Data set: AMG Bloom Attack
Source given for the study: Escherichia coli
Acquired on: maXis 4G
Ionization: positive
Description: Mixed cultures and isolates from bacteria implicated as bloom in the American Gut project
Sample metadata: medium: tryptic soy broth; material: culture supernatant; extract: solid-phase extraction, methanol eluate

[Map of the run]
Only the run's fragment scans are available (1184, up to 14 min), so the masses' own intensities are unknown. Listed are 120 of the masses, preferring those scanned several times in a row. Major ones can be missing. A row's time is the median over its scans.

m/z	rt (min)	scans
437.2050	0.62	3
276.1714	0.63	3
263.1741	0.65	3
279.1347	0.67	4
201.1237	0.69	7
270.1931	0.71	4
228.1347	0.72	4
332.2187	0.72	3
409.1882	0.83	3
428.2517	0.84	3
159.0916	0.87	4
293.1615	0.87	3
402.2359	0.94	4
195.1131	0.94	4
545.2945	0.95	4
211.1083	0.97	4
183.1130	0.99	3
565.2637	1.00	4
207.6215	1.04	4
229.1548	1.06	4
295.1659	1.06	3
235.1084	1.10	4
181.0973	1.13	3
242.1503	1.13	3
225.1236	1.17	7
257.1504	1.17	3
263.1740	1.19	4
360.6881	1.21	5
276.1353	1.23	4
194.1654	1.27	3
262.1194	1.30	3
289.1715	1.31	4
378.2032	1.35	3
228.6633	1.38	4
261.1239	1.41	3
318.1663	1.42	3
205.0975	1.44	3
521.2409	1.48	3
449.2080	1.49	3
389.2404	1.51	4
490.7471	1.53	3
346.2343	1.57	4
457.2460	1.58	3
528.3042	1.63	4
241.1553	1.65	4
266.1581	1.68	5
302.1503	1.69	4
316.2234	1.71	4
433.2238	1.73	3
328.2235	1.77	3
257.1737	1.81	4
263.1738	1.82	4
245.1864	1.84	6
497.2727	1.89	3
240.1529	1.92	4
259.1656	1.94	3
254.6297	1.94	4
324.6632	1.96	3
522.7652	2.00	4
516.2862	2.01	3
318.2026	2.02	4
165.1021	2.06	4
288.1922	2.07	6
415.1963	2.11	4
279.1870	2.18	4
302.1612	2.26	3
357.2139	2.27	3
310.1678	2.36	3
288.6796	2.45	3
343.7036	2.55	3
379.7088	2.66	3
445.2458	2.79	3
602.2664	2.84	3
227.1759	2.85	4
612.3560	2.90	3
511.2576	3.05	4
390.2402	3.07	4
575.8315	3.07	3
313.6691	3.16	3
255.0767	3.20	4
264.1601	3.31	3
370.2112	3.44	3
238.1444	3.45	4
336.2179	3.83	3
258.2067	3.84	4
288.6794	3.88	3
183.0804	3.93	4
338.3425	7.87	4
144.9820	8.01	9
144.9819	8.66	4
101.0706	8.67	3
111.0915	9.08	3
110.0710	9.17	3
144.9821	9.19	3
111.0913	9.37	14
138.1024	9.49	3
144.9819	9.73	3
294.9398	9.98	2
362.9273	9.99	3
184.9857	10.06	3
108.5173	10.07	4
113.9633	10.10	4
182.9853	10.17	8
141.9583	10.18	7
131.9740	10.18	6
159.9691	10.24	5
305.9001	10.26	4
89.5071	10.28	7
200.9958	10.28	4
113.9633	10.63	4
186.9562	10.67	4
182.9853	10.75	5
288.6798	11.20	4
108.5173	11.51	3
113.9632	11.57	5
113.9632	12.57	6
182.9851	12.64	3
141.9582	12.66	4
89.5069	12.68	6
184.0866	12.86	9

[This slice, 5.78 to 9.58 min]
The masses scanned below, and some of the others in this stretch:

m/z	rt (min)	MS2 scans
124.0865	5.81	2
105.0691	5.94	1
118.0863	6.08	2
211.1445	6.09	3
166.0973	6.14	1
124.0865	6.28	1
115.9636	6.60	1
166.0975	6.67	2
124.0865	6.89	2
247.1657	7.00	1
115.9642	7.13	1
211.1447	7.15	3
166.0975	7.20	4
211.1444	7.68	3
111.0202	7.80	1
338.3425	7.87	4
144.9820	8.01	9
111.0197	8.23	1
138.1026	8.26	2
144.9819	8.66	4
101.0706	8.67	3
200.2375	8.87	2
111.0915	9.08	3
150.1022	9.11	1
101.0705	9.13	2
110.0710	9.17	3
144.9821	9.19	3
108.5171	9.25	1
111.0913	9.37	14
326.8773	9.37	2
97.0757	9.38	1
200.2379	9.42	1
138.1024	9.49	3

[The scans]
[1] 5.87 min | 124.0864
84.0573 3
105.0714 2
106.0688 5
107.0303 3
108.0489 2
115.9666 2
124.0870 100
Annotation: The ion is C6H10N3+. A better scan would help confirm this.

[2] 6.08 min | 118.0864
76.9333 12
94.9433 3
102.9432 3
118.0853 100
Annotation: The ion is C5H12NO2+. A better scan would help confirm this.

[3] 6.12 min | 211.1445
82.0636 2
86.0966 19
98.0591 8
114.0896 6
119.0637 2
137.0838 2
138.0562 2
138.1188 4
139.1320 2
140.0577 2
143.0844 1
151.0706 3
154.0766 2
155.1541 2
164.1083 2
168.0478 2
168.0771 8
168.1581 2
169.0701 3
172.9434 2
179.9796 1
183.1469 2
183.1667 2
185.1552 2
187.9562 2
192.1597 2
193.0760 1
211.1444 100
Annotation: Likely formula C11H18N2O2 ([M+H]+, ion C11H19N2O2+). (p = 0.81).
Fragment ions: m/z 82.0636 C5H8N+; m/z 86.0966 C5H12N+; m/z 98.0591 C5H8NO+; m/z 114.0896 C6H12NO+ (C5H7NO lost); m/z 138.0562 C7H8NO2+ (C4H11N lost); m/z 155.1541 C9H19N2+ (C2O2 lost); m/z 164.1083 C10H14NO+ (CH5NO lost); m/z 183.1469 C10H19N2O+ (CO lost); m/z 211.1444 C11H19N2O2+ (precursor)

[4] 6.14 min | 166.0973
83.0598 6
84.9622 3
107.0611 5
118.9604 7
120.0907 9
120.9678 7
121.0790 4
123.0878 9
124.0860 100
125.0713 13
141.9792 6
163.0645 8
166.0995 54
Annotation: Mass differences fit C2H2O to 124.0860. Ranked ion formulas (unconfirmed): C8H12N3O+ 0.51. If right, neutral C8H11N3O, [M+H]+. Under C8H12N3O+: fragments: 125.0713 C6H9N2O+, 124.0860 C6H10N3+, 107.0611 C6H7N2+, 83.0598 C4H7N2+. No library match.

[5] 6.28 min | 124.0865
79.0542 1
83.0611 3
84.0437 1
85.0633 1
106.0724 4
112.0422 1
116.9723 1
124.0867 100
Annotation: The ion is C6H10N3+. A better scan would help confirm this.

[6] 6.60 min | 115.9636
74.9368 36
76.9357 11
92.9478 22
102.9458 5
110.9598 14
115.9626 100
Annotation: Likely inorganic or metal-containing ion. (p = 0.80)

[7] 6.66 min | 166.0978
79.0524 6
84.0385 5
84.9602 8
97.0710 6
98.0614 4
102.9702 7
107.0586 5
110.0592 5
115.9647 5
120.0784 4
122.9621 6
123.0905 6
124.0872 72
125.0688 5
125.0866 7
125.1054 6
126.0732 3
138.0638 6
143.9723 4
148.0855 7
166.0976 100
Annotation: Ion formula probably C8H12N3O+. (p = 0.69).
Fragment ions: m/z 79.0524 C6H7+ (C2H5N3O lost); m/z 98.0614 C5H8NO+ (C3H4N2 lost); m/z 107.0586 C6H7N2+ (C2H5NO lost); m/z 110.0592 C6H8NO+ (C2H4N2 lost); m/z 123.0905 C7H11N2+ (HNCO lost); m/z 124.0872 C6H10N3+ (C2H2O lost); m/z 148.0855 C8H10N3+ (H2O lost); m/z 166.0976 C8H12N3O+ (precursor)

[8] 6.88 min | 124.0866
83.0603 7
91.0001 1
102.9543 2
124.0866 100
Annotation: The ion is C6H10N3+. (p = 0.97).
Fragment ions: m/z 83.0603 C4H7N2+ (C2H3N lost); m/z 124.0866 C6H10N3+ (precursor)

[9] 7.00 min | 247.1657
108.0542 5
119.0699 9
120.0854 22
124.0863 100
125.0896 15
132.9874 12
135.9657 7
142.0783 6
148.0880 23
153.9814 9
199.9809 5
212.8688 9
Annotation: Ion formula probably C12H19N6+. A better scan would help confirm this. (p = 0.83).
Fragment ions: m/z 108.0542 C5H6N3+; m/z 124.0863 C6H10N3+; m/z 148.0880 C8H10N3+ (C4H9N3 lost)

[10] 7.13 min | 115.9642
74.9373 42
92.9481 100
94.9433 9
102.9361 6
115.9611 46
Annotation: Likely inorganic or metal-containing ion. A better scan would help confirm this. (p = 0.78)

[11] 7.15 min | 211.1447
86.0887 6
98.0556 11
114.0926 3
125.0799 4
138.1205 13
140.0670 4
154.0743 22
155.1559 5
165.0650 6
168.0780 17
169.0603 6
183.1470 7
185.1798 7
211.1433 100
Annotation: Cyclo(proline-leucine), CC(C)CC1NC(=O)C2CCCN2C1=O or a close isomer (C11H18N2O2, [M+H]+).

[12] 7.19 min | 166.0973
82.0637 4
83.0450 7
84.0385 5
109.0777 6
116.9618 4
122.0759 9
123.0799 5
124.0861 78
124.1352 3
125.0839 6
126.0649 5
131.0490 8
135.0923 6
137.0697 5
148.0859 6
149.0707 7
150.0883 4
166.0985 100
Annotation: Likely formula C8H11N3O ([M+H]+, ion C8H12N3O+). A better scan would help confirm this. (p = 0.84).
Fragment ions: m/z 82.0637 C5H8N+ (C3H4N2O lost); m/z 124.0861 C6H10N3+ (C2H2O lost); m/z 126.0649 C5H8N3O+ (C3H4 lost); m/z 137.0697 C7H9N2O+ (CH3N lost); m/z 148.0859 C8H10N3+ (H2O lost); m/z 149.0707 C8H9N2O+ (NH3 lost); m/z 166.0985 C8H12N3O+ (precursor)
Structure candidates for C8H11N3O [M+H]+, most likely first: N-(2,5-dimethylpyrimidin-4-yl)acetamide, CC(=O)Nc1nc(C)ncc1C (in silico), p=0.08; CC(=O)Nc1cnc(C)nc1C (in silico), p=0.04; CC(=O)Nc1nc(C)cnc1C (in silico), p=0.03; not listed, p=0.85

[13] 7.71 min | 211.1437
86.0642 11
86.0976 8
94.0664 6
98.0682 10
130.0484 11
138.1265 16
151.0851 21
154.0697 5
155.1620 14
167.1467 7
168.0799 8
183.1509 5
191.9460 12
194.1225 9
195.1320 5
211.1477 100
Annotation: By mass alone: 94.0664 C6H8N+, 86.0976 C5H12N+. No confident formula. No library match.

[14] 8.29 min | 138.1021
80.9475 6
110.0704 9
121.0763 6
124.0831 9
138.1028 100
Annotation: Likely formula C7H11N3 ([M+H]+, ion C7H12N3+). (p = 0.92).
Fragment ions: m/z 110.0704 C5H8N3+ (C2H4 lost); m/z 121.0763 C7H9N2+ (NH3 lost); m/z 138.1028 C7H12N3+ (precursor)
Structure candidates for C7H11N3 [M+H]+, most likely first: 1-ethyl-6-methylpyrimidin-4-imine, CCn1cnc(=N)cc1C, p=0.28; 2-N-ethylpyridine-2,3-diamine, CCNc1ncccc1N, p=0.08; 1-ethyl-5-methylpyrazin-2-imine, CCn1cc(C)ncc1=N, p=0.06; not listed, p=0.58

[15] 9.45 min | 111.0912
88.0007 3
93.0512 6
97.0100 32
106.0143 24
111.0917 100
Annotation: Ion formula probably C6H11N2+.

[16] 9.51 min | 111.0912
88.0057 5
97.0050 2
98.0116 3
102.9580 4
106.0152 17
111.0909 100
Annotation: Ion formula probably C6H11N2+.

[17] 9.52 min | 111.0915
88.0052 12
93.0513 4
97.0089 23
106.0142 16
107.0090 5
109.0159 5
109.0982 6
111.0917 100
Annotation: Ion formula probably C6H11N2+.

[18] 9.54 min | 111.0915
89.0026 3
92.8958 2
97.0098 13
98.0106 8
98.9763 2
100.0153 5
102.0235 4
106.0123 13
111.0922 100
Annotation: The ion is C6H11N2+.

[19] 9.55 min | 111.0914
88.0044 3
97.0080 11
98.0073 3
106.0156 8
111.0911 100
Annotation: Ion formula probably C6H11N2+.

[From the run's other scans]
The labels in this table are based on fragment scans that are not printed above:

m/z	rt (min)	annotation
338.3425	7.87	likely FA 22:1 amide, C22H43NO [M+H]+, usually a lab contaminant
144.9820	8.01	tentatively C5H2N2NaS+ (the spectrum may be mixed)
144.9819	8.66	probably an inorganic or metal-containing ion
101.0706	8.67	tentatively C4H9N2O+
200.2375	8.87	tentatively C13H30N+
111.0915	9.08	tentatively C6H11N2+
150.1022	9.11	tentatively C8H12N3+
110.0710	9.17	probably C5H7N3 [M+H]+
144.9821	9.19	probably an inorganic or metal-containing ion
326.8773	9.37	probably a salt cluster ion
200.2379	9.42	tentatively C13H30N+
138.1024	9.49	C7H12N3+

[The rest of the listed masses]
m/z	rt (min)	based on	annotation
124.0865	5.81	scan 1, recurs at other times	probably C6H10N3+ (perhaps background, or a peak's tail)
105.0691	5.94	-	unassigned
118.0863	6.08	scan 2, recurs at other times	probably C5H12NO2+ (perhaps background, or a peak's tail)
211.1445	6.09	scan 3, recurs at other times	probably C11H18N2O2 [M+H]+ (perhaps background, or a peak's tail)
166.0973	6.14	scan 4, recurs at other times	unassigned (perhaps background, or a peak's tail)
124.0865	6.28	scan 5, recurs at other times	probably C6H10N3+ (perhaps background, or a peak's tail)
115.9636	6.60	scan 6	probably an inorganic or metal-containing ion
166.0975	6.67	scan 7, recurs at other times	tentatively C8H12N3O+ (perhaps background, or a peak's tail)
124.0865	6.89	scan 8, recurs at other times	C6H10N3+ (perhaps background, or a peak's tail)
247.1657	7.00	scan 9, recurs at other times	tentatively C12H19N6+ (perhaps background, or a peak's tail)
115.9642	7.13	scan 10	probably an inorganic or metal-containing ion
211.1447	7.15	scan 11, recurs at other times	likely Cyclo(proline-leucine) or an isomer, C11H18N2O2 [M+H]+ (perhaps background, or a peak's tail)
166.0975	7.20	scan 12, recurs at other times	probably C8H11N3O [M+H]+ (perhaps background, or a peak's tail)
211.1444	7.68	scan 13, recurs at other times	unassigned (perhaps background, or a peak's tail)
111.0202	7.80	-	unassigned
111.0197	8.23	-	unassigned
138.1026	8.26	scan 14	probably C7H11N3 [M+H]+
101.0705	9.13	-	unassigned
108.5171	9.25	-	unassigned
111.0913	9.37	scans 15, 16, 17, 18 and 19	tentatively C6H11N2+
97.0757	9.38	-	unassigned